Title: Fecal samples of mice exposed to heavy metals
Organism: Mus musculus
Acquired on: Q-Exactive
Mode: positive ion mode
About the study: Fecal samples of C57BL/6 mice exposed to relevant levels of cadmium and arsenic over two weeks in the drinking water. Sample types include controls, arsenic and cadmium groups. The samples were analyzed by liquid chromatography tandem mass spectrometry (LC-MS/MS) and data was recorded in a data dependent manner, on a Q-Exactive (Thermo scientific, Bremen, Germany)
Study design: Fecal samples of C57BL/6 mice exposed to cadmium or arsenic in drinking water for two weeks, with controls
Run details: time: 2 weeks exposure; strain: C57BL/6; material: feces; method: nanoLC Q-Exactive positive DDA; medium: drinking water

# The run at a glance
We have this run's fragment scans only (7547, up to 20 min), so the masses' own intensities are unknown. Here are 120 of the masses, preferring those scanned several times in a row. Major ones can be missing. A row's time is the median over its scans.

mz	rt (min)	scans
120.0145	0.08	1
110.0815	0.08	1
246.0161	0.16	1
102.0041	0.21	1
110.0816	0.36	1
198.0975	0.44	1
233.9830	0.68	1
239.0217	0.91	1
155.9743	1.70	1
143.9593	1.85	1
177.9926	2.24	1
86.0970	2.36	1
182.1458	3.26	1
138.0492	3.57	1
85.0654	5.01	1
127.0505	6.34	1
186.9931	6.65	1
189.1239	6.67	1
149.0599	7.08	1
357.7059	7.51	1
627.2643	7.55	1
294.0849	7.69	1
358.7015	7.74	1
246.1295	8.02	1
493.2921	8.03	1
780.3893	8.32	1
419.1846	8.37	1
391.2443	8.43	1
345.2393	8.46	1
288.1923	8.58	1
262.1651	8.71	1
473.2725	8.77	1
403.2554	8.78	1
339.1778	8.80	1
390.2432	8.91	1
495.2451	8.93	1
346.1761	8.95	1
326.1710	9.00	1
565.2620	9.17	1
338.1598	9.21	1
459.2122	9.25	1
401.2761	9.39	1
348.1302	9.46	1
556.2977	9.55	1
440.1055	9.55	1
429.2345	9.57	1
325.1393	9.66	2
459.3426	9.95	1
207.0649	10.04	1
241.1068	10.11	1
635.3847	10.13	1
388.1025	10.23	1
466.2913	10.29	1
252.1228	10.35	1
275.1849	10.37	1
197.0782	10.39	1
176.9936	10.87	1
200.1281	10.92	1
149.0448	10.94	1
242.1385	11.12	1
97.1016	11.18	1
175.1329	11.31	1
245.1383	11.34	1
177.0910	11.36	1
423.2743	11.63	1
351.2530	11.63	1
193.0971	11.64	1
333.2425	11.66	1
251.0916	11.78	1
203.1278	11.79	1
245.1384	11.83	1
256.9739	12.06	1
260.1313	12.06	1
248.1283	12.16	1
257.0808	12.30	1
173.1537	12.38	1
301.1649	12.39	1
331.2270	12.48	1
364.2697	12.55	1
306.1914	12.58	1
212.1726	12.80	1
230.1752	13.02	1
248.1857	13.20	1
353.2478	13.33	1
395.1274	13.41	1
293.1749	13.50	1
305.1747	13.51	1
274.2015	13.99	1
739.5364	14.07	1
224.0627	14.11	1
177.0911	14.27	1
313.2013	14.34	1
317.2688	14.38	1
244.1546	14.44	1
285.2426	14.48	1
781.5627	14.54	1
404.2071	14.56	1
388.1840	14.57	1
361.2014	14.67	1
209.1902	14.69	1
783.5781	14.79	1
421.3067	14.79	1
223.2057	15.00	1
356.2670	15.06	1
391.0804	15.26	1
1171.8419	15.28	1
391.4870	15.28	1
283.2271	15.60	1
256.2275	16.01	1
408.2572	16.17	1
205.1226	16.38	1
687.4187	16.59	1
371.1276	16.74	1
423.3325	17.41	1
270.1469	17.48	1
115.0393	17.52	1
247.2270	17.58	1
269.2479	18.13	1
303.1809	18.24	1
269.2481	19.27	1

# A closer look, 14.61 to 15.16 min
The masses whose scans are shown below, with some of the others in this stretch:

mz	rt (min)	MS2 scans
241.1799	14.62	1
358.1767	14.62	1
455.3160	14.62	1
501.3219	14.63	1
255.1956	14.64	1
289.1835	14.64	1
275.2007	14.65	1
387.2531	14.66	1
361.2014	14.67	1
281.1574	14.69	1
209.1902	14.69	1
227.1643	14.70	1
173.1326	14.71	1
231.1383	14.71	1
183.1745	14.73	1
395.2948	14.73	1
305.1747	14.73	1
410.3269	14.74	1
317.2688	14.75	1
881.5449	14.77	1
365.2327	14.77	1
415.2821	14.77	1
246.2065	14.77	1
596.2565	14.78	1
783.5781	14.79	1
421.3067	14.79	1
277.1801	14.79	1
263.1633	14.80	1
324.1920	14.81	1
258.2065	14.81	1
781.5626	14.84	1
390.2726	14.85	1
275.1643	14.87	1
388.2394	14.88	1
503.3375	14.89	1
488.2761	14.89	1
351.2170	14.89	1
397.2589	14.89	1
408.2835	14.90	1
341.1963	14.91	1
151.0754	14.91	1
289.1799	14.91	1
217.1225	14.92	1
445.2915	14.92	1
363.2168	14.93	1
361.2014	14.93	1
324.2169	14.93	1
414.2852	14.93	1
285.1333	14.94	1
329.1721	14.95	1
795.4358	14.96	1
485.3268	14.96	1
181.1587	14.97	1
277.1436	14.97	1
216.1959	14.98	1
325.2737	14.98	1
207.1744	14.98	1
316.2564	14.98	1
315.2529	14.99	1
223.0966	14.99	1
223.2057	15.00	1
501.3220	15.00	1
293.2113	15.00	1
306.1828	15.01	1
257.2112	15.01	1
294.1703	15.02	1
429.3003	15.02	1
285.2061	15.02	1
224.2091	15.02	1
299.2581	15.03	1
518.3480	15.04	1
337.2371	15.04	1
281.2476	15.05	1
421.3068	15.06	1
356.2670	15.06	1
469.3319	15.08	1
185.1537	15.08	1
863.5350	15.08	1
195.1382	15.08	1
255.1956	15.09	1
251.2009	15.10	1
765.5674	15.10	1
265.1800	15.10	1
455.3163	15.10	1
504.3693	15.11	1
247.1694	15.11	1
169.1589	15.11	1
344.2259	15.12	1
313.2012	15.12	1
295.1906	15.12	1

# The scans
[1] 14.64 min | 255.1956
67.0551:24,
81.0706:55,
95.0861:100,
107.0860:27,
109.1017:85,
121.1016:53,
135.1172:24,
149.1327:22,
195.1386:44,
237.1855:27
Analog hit: b-Caryophyllene oxide | C=C1CCC2OC2(C)CCC2C1CC2(C)C | [M+H]+ | delta +34.0055 | +H2O2. So [M+H]+ of C15H26O3. Reads as two hydroxyls across a double bond. The formula is firmer than the structure.
Annotated peaks: 67.0551 C5H7+; 81.0706 C6H9+; 95.0861 C7H11+; 107.0860 C8H11+; 109.1017 C8H13+; 121.1016 C9H13+; 135.1172 C10H15+; 149.1327 C11H17+; 195.1386 C12H19O2+ (loss of C3H8O); 237.1855 C15H25O2+ (loss of H2O)

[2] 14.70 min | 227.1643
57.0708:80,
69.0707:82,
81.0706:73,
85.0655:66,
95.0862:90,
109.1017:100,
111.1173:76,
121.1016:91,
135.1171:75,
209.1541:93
Level 3: related to the [M+H-H2O]+ ion of 12-Hydroxy lauric acid, O=C(O)CCCCCCCCCCCO, with +CO (+27.9949 Da). Ion formula C13H23O3+. The link is tentative.
Annotated peaks: 57.0708 C4H9+; 69.0707 C5H9+; 81.0706 C6H9+; 85.0655 C5H9O+; 95.0862 C7H11+; 109.1017 C8H13+; 111.1173 C8H15+; 121.1016 C9H13+; 135.1171 C10H15+ (loss of C3H8O3); 209.1541 C13H21O2+ (loss of H2O)

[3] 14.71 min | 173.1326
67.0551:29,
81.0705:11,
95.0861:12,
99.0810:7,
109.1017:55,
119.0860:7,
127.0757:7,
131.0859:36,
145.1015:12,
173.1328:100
Composition C13H17+; not identified further. Estimated probability 0.99.
Annotated peaks: 67.0551 C5H7+; 81.0705 C6H9+ (loss of C7H8); 95.0861 C7H11+ (loss of C6H6); 109.1017 C8H13+ (loss of C5H4); 119.0860 C9H11+ (loss of C4H6); 131.0859 C10H11+ (loss of C3H6); 145.1015 C11H13+ (loss of C2H4); 173.1328 C13H17+ precursor

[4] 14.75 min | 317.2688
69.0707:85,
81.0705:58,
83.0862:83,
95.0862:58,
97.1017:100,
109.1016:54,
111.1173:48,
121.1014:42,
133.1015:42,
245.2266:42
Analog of FA 18:1;O2; mass difference +2.0157, +H2. That gives C18H36O4 ([M+H]+). The link is tentative.
Annotated peaks: 69.0707 C5H9+; 81.0705 C6H9+; 83.0862 C6H11+; 95.0862 C7H11+; 97.1017 C7H13+; 109.1016 C8H13+; 111.1173 C8H15+; 121.1014 C9H13+; 133.1015 C10H13+

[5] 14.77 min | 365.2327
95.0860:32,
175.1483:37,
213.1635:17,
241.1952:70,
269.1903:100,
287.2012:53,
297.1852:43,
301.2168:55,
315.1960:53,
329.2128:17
Composition C21H33O5+; not identified further. Estimated probability 0.99.
Annotated peaks: 95.0860 C7H11+; 175.1483 C13H19+; 241.1952 C18H25+; 269.1903 C19H25O+; 287.2012 C19H27O2+ (loss of C2H6O3); 297.1852 C20H25O2+; 301.2168 C20H29O2+ (loss of CH2O2 + H2O); 315.1960 C20H27O3+; 329.2128 C21H29O3+ (loss of 2 H2O)

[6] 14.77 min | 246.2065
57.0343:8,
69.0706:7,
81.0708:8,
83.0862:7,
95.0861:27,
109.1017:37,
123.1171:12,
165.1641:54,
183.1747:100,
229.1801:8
Composition C13H28NO3+; not identified further. Estimated probability 1.00.
Annotated peaks: 57.0343 C3H5O+; 69.0706 C5H9+; 81.0708 C6H9+; 83.0862 C6H11+; 95.0861 C7H11+; 109.1017 C8H13+; 123.1171 C9H15+; 165.1641 C12H21+; 183.1747 C12H23O+ (loss of CH5NO2); 229.1801 C13H25O3+ (loss of NH3)

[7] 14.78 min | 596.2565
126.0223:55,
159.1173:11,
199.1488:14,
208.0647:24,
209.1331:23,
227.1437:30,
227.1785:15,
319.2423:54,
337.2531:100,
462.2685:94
Tentatively 3-Sulfocholyltaurine, CC(CCC(=O)NCCS(=O)(=O)O)C1CCC2C3C(O)CC4CC(OS(=O)(=O)O)CCC4(C)C3CC(O)C12C or a related isomer (C26H45NO10S2, [M+H]+). Estimated probability 0.52. Class: Steroids and steroid derivatives.
Annotated peaks: 126.0223 C2H8NO3S+; 159.1173 C12H15+; 199.1488 C15H19+; 208.0647 C7H14NO4S+; 209.1331 C16H17+; 227.1437 C16H19O+; 319.2423 C24H31+; 337.2531 C24H33O+
Possible structures for C26H45NO10S2 [M+H]+ (probability): 0.40 3-Sulfocholyltaurine, CC(CCC(=O)NCCS(=O)(=O)O)C1CCC2C3C(O)CC4CC(OS(=O)(=O)O)CCC4(C)C3CC(O)C12C; 0.13 CC(CCC(=O)NCCS(=O)(=O)O)C1CCC2C3C(OS(=O)(=O)O)CC4CC(O)CCC4(C)C3CC(O)C12C; 0.06 CC(CCC(=O)NCCS(=O)(=O)O)C1CCC2C3C(OS(=O)(=O)O)C(O)C4CC(O)CCC4(C)C3CCC12C; 0.41 other

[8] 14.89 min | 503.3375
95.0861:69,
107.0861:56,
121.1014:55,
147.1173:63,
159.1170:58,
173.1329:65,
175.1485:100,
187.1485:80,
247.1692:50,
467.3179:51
Tentative: ilexgeninA (C30H46O6, [M+H]+), CC1CCC2(C(=O)O)CCC3(C)C(=CCC4C5(C)CCC(O)C(C)(C(=O)O)C5CCC43C)C2C1(C)O, or a close isomer.
Annotated peaks: 95.0861 C7H11+; 107.0861 C8H11+; 121.1014 C9H13+; 147.1173 C11H15+; 159.1170 C12H15+; 173.1329 C13H17+; 175.1485 C13H19+; 187.1485 C14H19+; 247.1692 C16H23O2+; 467.3179 C30H43O4+ (loss of 2 H2O)

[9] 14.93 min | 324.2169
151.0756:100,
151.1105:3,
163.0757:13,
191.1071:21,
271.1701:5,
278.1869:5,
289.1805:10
C18H30NO4+; most likely C18H26O4 as [M+NH4]+. No structure assigned. Estimated probability 0.99.
Annotated peaks: 151.0756 C9H11O2+; 163.0757 C10H11O2+; 191.1071 C12H15O2+; 271.1701 C18H23O2+ (loss of 2 H2O + NH3); 289.1805 C18H25O3+ (loss of H2O + NH3)
Possible structures for C18H26O4 [M+NH4]+ (probability): 0.49 5'-Carboxy-gamma-chromanol, Cc1c(O)cc2c(c1C)OC(C)(CCCC(C)C(=O)O)CC2; 0.51 other

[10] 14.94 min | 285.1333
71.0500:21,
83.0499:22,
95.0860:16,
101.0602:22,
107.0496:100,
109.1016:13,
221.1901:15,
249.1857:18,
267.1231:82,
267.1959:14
Composition C14H21O6+; not identified further. Estimated probability 1.00.
Annotated peaks: 71.0500 C4H7O+; 83.0499 C5H7O+; 95.0860 C7H11+; 101.0602 C5H9O2+; 107.0496 C7H7O+; 109.1016 C8H13+; 267.1231 C14H19O5+ (loss of H2O)

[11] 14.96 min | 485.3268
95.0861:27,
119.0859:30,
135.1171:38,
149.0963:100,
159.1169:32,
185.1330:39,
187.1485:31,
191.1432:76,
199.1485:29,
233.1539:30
Appears at about the same time as scan 8, and the two masses fit one molecule, C30H46O6, as [M+H]+ there and [M+H-H2O]+ here. So this ion is probably C30H45O5+.
Annotated peaks: 95.0861 C7H11+; 119.0859 C9H11+; 135.1171 C10H15+; 149.0963 C10H13O+; 159.1169 C12H15+; 185.1330 C14H17+; 187.1485 C14H19+; 191.1432 C13H19O+; 199.1485 C15H19+; 233.1539 C15H21O2+

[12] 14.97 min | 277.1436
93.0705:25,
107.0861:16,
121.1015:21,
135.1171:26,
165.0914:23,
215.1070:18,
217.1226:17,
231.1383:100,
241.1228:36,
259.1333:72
Composition C16H21O4+; not identified further. Estimated probability 0.99.
Annotated peaks: 93.0705 C7H9+; 107.0861 C8H11+; 121.1015 C9H13+; 135.1171 C10H15+; 165.0914 C10H13O2+; 215.1070 C14H15O2+ (loss of C2H6O2); 217.1226 C14H17O2+ (loss of C2H4O2); 231.1383 C15H19O2+ (loss of CH2O2); 241.1228 C16H17O2+ (loss of 2 H2O); 259.1333 C16H19O3+ (loss of H2O)

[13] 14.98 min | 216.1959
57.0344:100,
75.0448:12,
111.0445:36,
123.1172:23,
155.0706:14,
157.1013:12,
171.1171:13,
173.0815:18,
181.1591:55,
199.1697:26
C12H26NO2+; most likely C12H22O2 as [M+NH4]+. No structure assigned. Estimated probability 0.99.
Annotated peaks: 57.0344 C3H5O+; 75.0448 C3H7O2+; 123.1172 C9H15+; 181.1591 C12H21O+ (loss of H2O + NH3); 199.1697 C12H23O2+ (loss of NH3)

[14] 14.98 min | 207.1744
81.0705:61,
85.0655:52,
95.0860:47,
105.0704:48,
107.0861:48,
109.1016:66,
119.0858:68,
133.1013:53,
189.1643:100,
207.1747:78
Composition C14H23O+; not identified further. Estimated probability 1.00.
Annotated peaks: 81.0705 C6H9+; 85.0655 C5H9O+; 95.0860 C7H11+; 105.0704 C8H9+; 107.0861 C8H11+; 109.1016 C8H13+ (loss of C6H10O); 119.0858 C9H11+ (loss of C5H12O); 133.1013 C10H13+ (loss of C4H10O); 189.1643 C14H21+ (loss of H2O); 207.1747 C14H23O+ precursor

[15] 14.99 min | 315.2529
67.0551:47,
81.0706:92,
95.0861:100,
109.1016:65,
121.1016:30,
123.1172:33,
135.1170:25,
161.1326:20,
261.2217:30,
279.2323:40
C18H35O4+; most likely C18H34O4 as [M+H]+. No structure assigned. Estimated probability 0.81.
Annotated peaks: 67.0551 C5H7+; 81.0706 C6H9+; 95.0861 C7H11+; 109.1016 C8H13+; 121.1016 C9H13+; 123.1172 C9H15+; 135.1170 C10H15+; 161.1326 C12H17+; 261.2217 C18H29O+ (loss of 3 H2O); 279.2323 C18H31O2+ (loss of 2 H2O)
Possible structures for C18H34O4 [M+H]+ (probability): 0.10 18-hydroxy-(9,10)-epoxy-octadecanoate, O=C(O)CCCCCCCC1OC1CCCCCCCCO; 0.90 other

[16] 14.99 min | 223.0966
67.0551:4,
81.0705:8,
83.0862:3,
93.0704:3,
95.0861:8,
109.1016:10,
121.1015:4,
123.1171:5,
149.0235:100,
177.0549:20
[M+H]+ of C12H14O4, probably Diethyl phthalate, CCOC(=O)c1ccccc1C(=O)OCC. Estimated probability 0.77. Class: Benzene and substituted derivatives. This scan alone may not settle the call.
Annotated peaks: 67.0551 C5H7+; 81.0705 C6H9+; 95.0861 C7H11+; 109.1016 C8H13+; 123.1171 C9H15+ (loss of C3O4); 149.0235 C8H5O3+ (loss of C4H10O); 177.0549 C10H9O3+ (loss of C2H6O)
Possible structures for C12H14O4 [M+H]+ (probability): 0.77 Diethyl phthalate, CCOC(=O)c1ccccc1C(=O)OCC; 0.23 other

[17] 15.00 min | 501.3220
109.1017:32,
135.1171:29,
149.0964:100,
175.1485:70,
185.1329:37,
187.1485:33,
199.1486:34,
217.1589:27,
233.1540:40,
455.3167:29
Composition C30H45O6+; not identified further. Estimated probability 1.00. Class: Prenol lipids.
Annotated peaks: 109.1017 C8H13+; 135.1171 C10H15+; 149.0964 C10H13O+; 175.1485 C13H19+; 185.1329 C14H17+; 187.1485 C14H19+; 199.1486 C15H19+; 217.1589 C15H21O+; 233.1540 C15H21O2+; 455.3167 C29H43O4+ (loss of CH2O2)

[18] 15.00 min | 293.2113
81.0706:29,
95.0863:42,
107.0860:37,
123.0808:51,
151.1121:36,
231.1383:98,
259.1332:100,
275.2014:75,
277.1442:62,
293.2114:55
Composition C18H29O3+; not identified further. Estimated probability 1.00.
Annotated peaks: 81.0706 C6H9+; 95.0863 C7H11+; 107.0860 C8H11+; 123.0808 C8H11O+; 151.1121 C10H15O+; 231.1383 C15H19O2+; 275.2014 C18H27O2+ (loss of H2O); 293.2114 C18H29O3+ precursor

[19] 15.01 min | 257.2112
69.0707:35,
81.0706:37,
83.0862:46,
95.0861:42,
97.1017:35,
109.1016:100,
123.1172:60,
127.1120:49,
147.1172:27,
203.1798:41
C15H29O3+; most likely C15H28O3 as [M+H]+. No structure assigned. Estimated probability 0.82.
Annotated peaks: 69.0707 C5H9+; 81.0706 C6H9+; 83.0862 C6H11+; 95.0861 C7H11+; 97.1017 C7H13+; 109.1016 C8H13+; 123.1172 C9H15+; 127.1120 C8H15O+; 203.1798 C15H23+ (loss of 3 H2O)

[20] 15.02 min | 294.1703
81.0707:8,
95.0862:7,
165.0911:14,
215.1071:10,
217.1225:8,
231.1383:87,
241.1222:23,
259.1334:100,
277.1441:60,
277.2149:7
C16H24NO4+; most likely C16H20O4 as [M+NH4]+. No structure assigned. Estimated probability 0.98.
Annotated peaks: 81.0707 C6H9+; 95.0862 C7H11+; 165.0911 C10H13O2+; 215.1071 C14H15O2+; 217.1225 C14H17O2+ (loss of C2H7NO2); 231.1383 C15H19O2+ (loss of CH5NO2); 241.1222 C16H17O2+ (loss of 2 H2O + NH3); 259.1334 C16H19O3+ (loss of H2O + NH3); 277.1441 C16H21O4+ (loss of NH3)
Possible structures for C16H20O4 [M+NH4]+ (probability): 0.26 CC1=C(C)C(=O)C(CCC2(C)CCC(=O)O2)=C(C)C1=O; 0.74 other

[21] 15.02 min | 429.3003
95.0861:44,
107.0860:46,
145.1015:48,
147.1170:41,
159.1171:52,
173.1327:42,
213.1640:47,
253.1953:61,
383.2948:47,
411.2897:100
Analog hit: a known compound | CC(CCCC(CO)C(=O)O)C1CCC2C3C(O)CC4CC(O)CCC4(C)C3CC(O)C12C | [M+H-2H2O]+ | delta -2.0157 | -H2. Ion formula C27H41O4+. Treat the relationship as a lead only.
Annotated peaks: 95.0861 C7H11+; 107.0860 C8H11+; 145.1015 C11H13+; 147.1170 C11H15+; 159.1171 C12H15+; 173.1327 C13H17+; 213.1640 C16H21+; 253.1953 C19H25+; 411.2897 C27H39O3+ (loss of H2O)

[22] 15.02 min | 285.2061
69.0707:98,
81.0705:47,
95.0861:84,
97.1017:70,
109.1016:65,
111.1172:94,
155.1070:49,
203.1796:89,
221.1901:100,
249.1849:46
Level 3: related to the [M+H]+ ion of Dodecanedioic acid, O=C(O)CCCCCCCCCCC(=O)O, with +C4H6 (+54.0470 Da). Likely C16H28O4, observed as [M+H]+. The scaffold is a hypothesis.
Annotated peaks: 69.0707 C5H9+; 81.0705 C6H9+; 95.0861 C7H11+; 97.1017 C7H13+; 109.1016 C8H13+; 111.1172 C8H15+; 155.1070 C9H15O2+; 203.1796 C15H23+; 221.1901 C15H25O+ (loss of CH2O2 + H2O); 249.1849 C16H25O2+ (loss of 2 H2O)

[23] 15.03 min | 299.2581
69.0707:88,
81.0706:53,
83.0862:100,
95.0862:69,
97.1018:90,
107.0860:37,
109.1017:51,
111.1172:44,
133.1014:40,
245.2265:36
Composition C18H35O3+; not identified further. Estimated probability 1.00.
Annotated peaks: 69.0707 C5H9+; 81.0706 C6H9+; 83.0862 C6H11+; 95.0862 C7H11+; 97.1018 C7H13+; 107.0860 C8H11+; 109.1017 C8H13+; 111.1172 C8H15+; 133.1014 C10H13+; 245.2265 C18H29+ (loss of 3 H2O)

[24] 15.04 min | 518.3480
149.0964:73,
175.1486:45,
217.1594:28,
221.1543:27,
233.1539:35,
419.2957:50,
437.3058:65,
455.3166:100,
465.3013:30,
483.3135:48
Composition C30H48NO6+; not identified further. Estimated probability 0.99.
Annotated peaks: 149.0964 C10H13O+; 175.1486 C13H19+; 217.1594 C15H21O+; 221.1543 C14H21O2+; 233.1539 C15H21O2+; 419.2957 C29H39O2+; 437.3058 C29H41O3+; 455.3166 C29H43O4+ (loss of CH5NO2); 465.3013 C30H41O4+ (loss of 2 H2O + NH3); 483.3135 C30H43O5+ (loss of H2O + NH3)

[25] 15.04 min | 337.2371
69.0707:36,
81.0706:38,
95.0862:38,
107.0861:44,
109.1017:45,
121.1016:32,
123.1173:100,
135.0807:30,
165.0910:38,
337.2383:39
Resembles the [M+H-2H2O]+ spectrum of FA 18:2;O3 (m/z 293.2111); the precursor differs by +C2H4O. Ion formula C20H33O4+. Treat the relationship as a lead only.
Annotated peaks: 69.0707 C5H9+; 81.0706 C6H9+; 95.0862 C7H11+; 107.0861 C8H11+; 109.1017 C8H13+; 121.1016 C9H13+; 123.1173 C9H15+; 135.0807 C9H11O+; 165.0910 C10H13O2+; 337.2383 C20H33O4+ precursor

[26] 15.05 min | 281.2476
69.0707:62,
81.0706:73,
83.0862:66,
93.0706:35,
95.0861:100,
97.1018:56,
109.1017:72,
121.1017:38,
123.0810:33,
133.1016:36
Composition C18H33O2+; not identified further. Estimated probability 1.00.
Annotated peaks: 69.0707 C5H9+; 81.0706 C6H9+; 83.0862 C6H11+; 93.0706 C7H9+; 95.0861 C7H11+; 97.1018 C7H13+; 109.1017 C8H13+; 121.1017 C9H13+; 123.0810 C8H11O+; 133.1016 C10H13+

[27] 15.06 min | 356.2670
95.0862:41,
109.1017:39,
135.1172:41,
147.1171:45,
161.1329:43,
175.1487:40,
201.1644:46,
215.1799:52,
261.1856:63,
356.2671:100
By mass alone: 161.1329 C12H17+, 147.1171 C11H15+, 135.1172 C10H15+, 109.1017 C8H13+, 95.0862 C7H11+. No confident formula. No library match.

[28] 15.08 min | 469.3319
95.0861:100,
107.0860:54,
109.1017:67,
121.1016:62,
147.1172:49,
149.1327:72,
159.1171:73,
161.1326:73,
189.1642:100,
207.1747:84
Composition C30H45O4+; not identified further. Estimated probability 1.00. Class: Prenol lipids.
Annotated peaks: 95.0861 C7H11+; 107.0860 C8H11+; 109.1017 C8H13+; 121.1016 C9H13+; 147.1172 C11H15+; 149.1327 C11H17+; 159.1171 C12H15+; 161.1326 C12H17+; 189.1642 C14H21+; 207.1747 C14H23O+

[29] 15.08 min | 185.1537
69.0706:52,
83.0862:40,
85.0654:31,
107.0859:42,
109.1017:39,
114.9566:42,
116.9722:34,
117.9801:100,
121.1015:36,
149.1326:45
C11H21O2+; most likely C11H20O2 as [M+H]+. No structure assigned. Estimated probability 0.95.
Annotated peaks: 69.0706 C5H9+; 83.0862 C6H11+; 85.0654 C5H9O+; 107.0859 C8H11+; 109.1017 C8H13+ (loss of C3H8O2); 121.1015 C9H13+; 149.1326 C11H17+ (loss of 2 H2O)

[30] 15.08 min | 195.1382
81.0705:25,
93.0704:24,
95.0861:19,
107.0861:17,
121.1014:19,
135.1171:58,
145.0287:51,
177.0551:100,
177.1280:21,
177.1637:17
Composition C12H19O2+; not identified further. Estimated probability 1.00.
Annotated peaks: 81.0705 C6H9+; 93.0704 C7H9+; 95.0861 C7H11+; 107.0861 C8H11+ (loss of C4H8O2); 121.1014 C9H13+ (loss of C3H6O2); 135.1171 C10H15+ (loss of C2H4O2); 177.1280 C12H17O+ (loss of H2O)

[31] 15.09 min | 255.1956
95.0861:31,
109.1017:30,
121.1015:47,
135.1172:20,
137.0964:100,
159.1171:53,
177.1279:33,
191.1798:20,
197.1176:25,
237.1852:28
Composition C15H27O3+; not identified further. Estimated probability 1.00.
Annotated peaks: 95.0861 C7H11+; 109.1017 C8H13+; 121.1015 C9H13+; 135.1172 C10H15+; 137.0964 C9H13O+; 159.1171 C12H15+; 177.1279 C12H17O+; 191.1798 C14H23+ (loss of CH2O2 + H2O); 197.1176 C11H17O3+ (loss of C4H10); 237.1852 C15H25O2+ (loss of H2O)

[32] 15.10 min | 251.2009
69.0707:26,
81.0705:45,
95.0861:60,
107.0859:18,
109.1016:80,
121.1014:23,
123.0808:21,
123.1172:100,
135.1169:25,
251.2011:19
Composition C16H27O2+; not identified further. Estimated probability 1.00.
Annotated peaks: 69.0707 C5H9+; 81.0705 C6H9+; 95.0861 C7H11+; 107.0859 C8H11+; 109.1016 C8H13+; 121.1014 C9H13+; 123.0808 C8H11O+; 123.1172 C9H15+; 135.1169 C10H15+; 251.2011 C16H27O2+ precursor

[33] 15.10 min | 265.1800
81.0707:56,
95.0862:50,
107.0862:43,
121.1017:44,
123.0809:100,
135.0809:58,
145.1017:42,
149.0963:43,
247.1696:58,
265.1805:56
Composition C16H25O3+; not identified further. Estimated probability 1.00.
Annotated peaks: 81.0707 C6H9+; 95.0862 C7H11+; 107.0862 C8H11+; 121.1017 C9H13+; 123.0809 C8H11O+; 135.0809 C9H11O+; 145.1017 C11H13+; 149.0963 C10H13O+; 247.1696 C16H23O2+ (loss of H2O); 265.1805 C16H25O3+ precursor

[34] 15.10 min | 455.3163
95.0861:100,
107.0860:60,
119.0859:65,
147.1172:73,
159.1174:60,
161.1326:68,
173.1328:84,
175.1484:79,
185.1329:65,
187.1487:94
Composition C29H43O4+; not identified further. Estimated probability 1.00.
Annotated peaks: 95.0861 C7H11+; 107.0860 C8H11+; 119.0859 C9H11+; 147.1172 C11H15+; 159.1174 C12H15+; 161.1326 C12H17+; 173.1328 C13H17+; 175.1484 C13H19+; 185.1329 C14H17+; 187.1487 C14H19+

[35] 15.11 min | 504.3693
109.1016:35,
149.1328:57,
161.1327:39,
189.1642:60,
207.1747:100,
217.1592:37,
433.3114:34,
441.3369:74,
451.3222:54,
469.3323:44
Composition C30H50NO5+; not identified further. Estimated probability 0.99.
Annotated peaks: 109.1016 C8H13+; 149.1328 C11H17+; 161.1327 C12H17+; 189.1642 C14H21+; 207.1747 C14H23O+; 217.1592 C15H21O+; 433.3114 C30H41O2+; 441.3369 C29H45O3+ (loss of CH5NO2); 451.3222 C30H43O3+ (loss of 2 H2O + NH3); 469.3323 C30H45O4+ (loss of H2O + NH3)

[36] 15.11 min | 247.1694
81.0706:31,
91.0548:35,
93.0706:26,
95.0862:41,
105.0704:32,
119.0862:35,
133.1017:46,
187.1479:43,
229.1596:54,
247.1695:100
Composition C16H23O2+; not identified further. May be an in-source fragment. Estimated probability 1.00.
Annotated peaks: 81.0706 C6H9+; 91.0548 C7H7+; 93.0706 C7H9+; 95.0862 C7H11+; 105.0704 C8H9+; 119.0862 C9H11+; 133.1017 C10H13+; 187.1479 C14H19+ (loss of C2H4O2); 229.1596 C16H21O+ (loss of H2O); 247.1695 C16H23O2+ precursor

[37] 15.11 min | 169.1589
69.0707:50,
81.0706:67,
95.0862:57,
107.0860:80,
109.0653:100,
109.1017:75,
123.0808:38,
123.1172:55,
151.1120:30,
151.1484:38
C11H21O+; most likely C11H20O as [M+H]+. No structure assigned. Estimated probability 0.88.
Annotated peaks: 69.0707 C5H9+; 81.0706 C6H9+ (loss of C5H12O); 95.0862 C7H11+ (loss of C4H10O); 107.0860 C8H11+; 109.1017 C8H13+ (loss of C3H8O); 123.1172 C9H15+ (loss of C2H6O); 151.1484 C11H19+ (loss of H2O)
Possible structures for C11H20O [M+H]+ (probability): 0.09 4,8-Dimethylnona-3,7-dien-2-ol, CC(C)=CCCC(C)=CC(C)O; 0.07 5,7-dimethylnon-5-en-2-one, CCC(C)C=C(C)CCC(C)=O; 0.06 6,8-dimethylnon-5-en-2-one, CC(=O)CCC=C(C)CC(C)C; 0.06 5-methyldec-5-en-2-one, CCCCC=C(C)CCC(C)=O; 0.72 other

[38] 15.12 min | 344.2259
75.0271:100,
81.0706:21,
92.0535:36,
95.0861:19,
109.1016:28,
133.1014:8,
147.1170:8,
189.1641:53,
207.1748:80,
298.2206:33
C18H34NO3S+; most likely C18H33NO3S as [M+H]+. No structure assigned. Estimated probability 0.93.
Annotated peaks: 75.0271 C3H7S+; 81.0706 C6H9+; 92.0535 C3H10NS+; 95.0861 C7H11+; 109.1016 C8H13+; 133.1014 C10H13+; 147.1170 C11H15+; 189.1641 C14H21+; 207.1748 C14H23O+; 298.2206 C17H32NOS+ (loss of CH2O2)

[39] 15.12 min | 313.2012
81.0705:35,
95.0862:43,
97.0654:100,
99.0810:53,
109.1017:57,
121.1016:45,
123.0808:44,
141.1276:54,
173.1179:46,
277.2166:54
C17H29O5+; most likely C17H28O5 as [M+H]+. No structure assigned. Estimated probability 0.72.
Annotated peaks: 81.0705 C6H9+; 95.0862 C7H11+; 97.0654 C6H9O+; 99.0810 C6H11O+; 109.1017 C8H13+; 121.1016 C9H13+; 123.0808 C8H11O+; 141.1276 C9H17O+; 173.1179 C9H17O3+

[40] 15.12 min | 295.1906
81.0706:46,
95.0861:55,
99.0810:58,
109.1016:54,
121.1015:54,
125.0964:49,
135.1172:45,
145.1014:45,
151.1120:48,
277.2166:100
Appears at about the same time as scan 39, and together they fit one molecule, C17H28O5, as [M+H]+ there and [M+H-H2O]+ here. That would make the ion C17H27O4+.
Annotated peaks: 81.0706 C6H9+; 95.0861 C7H11+; 99.0810 C6H11O+; 109.1016 C8H13+; 121.1015 C9H13+; 125.0964 C8H13O+; 135.1172 C10H15+; 145.1014 C11H13+; 151.1120 C10H15O+

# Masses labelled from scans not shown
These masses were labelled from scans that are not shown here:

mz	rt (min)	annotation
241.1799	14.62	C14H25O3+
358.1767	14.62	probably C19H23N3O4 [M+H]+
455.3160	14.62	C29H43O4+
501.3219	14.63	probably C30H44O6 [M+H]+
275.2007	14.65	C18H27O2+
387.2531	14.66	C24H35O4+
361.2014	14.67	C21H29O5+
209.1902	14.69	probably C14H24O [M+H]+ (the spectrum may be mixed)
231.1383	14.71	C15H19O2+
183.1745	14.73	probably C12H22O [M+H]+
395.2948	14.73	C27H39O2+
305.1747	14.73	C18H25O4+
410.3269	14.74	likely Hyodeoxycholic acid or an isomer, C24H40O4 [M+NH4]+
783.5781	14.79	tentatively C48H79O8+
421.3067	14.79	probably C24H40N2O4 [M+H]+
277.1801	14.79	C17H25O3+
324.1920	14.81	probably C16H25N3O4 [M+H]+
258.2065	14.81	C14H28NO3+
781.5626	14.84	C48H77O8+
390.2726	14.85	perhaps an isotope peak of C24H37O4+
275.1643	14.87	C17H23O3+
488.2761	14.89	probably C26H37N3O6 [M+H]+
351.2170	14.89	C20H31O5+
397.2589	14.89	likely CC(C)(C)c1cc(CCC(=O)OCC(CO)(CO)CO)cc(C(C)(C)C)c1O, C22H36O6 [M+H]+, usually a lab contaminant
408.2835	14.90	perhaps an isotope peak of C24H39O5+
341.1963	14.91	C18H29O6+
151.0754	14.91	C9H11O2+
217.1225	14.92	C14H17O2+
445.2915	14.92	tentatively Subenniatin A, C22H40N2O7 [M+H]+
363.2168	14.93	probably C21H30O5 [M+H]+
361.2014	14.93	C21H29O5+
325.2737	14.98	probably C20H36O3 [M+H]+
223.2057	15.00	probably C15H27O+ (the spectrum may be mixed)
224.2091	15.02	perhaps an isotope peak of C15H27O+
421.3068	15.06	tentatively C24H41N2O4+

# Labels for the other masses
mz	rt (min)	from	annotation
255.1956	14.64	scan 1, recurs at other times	probably C15H26O3 [M+H]+ (perhaps background, or a peak's tail)
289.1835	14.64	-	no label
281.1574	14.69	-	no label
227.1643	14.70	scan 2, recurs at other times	C13H23O3+ (perhaps background, or a peak's tail)
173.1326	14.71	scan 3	C13H17+
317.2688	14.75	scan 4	probably C18H36O4 [M+H]+
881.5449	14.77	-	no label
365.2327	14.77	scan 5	C21H33O5+
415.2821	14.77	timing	probably [M+Na]+ of the molecule that gives 410.3269 (likely Hyodeoxycholic acid or an isomer)
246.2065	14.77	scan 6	C13H28NO3+
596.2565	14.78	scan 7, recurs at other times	tentatively 3-Sulfocholyltaurine or an isomer, C26H45NO10S2 [M+H]+ (perhaps background, or a peak's tail)
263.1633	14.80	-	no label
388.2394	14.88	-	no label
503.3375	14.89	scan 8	tentatively ilexgeninA or an isomer, C30H46O6 [M+H]+
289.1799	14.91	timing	probably [M+H-H2O]+ of the molecule that gives 324.2169 (C18H26O4)
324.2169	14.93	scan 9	probably C18H26O4 [M+NH4]+
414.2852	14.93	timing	probably [M+NH4]+ of the molecule that gives 397.2589 (C22H36O6), usually a lab contaminant
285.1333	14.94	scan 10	C14H21O6+
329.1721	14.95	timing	probably [M+Na]+ of the molecule that gives 324.2169 (C18H26O4)
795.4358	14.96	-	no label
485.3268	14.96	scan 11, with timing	probably [M+H-H2O]+ of the molecule that gives 503.3375 (tentatively ilexgeninA or an isomer)
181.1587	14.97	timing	probably [M+H-H2O]+ of the molecule that gives 216.1959 (C12H22O2)
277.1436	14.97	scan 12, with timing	probably [M+H]+ of the molecule that gives 294.1703 (C16H20O4)
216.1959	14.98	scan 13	probably C12H22O2 [M+NH4]+
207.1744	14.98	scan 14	C14H23O+
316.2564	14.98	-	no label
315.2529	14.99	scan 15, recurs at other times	probably C18H34O4 [M+H]+ (perhaps background, or a peak's tail)
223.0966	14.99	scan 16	likely Diethyl phthalate, C12H14O4 [M+H]+, usually a lab contaminant
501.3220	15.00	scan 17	C30H45O6+
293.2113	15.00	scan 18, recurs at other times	C18H29O3+ (perhaps background, or a peak's tail)
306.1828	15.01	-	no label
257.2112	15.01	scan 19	probably C15H28O3 [M+H]+
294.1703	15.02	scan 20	probably C16H20O4 [M+NH4]+
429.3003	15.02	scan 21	C27H41O4+
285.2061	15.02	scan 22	probably C16H28O4 [M+H]+
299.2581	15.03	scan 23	C18H35O3+
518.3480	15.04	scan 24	C30H48NO6+
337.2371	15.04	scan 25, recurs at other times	C20H33O4+ (perhaps background, or a peak's tail)
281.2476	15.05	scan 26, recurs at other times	C18H33O2+ (perhaps background, or a peak's tail)
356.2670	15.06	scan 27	no label
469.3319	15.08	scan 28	C30H45O4+
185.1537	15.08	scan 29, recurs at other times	probably C11H20O2 [M+H]+ (perhaps background, or a peak's tail)
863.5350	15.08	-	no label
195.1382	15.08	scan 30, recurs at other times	C12H19O2+ (perhaps background, or a peak's tail)
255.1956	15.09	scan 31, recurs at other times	C15H27O3+ (perhaps background, or a peak's tail)
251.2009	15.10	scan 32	C16H27O2+
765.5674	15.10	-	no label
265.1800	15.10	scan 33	C16H25O3+
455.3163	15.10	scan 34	C29H43O4+
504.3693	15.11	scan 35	C30H50NO5+
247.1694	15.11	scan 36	C16H23O2+
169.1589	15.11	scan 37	probably C11H20O [M+H]+
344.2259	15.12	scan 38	probably C18H33NO3S [M+H]+
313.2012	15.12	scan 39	probably C17H28O5 [M+H]+
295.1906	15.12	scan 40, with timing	probably [M+H-H2O]+ of the molecule that gives 313.2012 (C17H28O5)

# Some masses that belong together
- At 14.74 min, 2 masses probably come from one molecule, likely Hyodeoxycholic acid or an isomer (C24H40O4): 410.3269 [M+NH4]+ and 415.2821 [M+Na]+.
- At 14.89 min, 2 masses probably come from one molecule, tentatively ilexgeninA or an isomer (C30H46O6): 503.3375 [M+H]+ and 485.3268 [M+H-H2O]+.
- At 14.89 min, 2 masses probably come from one molecule, likely CC(C)(C)c1cc(CCC(=O)OCC(CO)(CO)CO)cc(C(C)(C)C)c1O (C22H36O6), usually a lab contaminant: 397.2589 [M+H]+ and 414.2852 [M+NH4]+.
- At 14.93 min, 3 masses probably come from one molecule, C18H26O4: 324.2169 [M+NH4]+, 329.1721 [M+Na]+ and 289.1799 [M+H-H2O]+.
- At 14.98 min, 2 masses probably come from one molecule, C12H22O2: 216.1959 [M+NH4]+ and 181.1587 [M+H-H2O]+.
- At 15.02 min, 2 masses probably come from one molecule, C16H20O4: 294.1703 [M+NH4]+ and 277.1436 [M+H]+.
- At 15.12 min, 2 masses probably come from one molecule, C17H28O5: 313.2012 [M+H]+ and 295.1906 [M+H-H2O]+.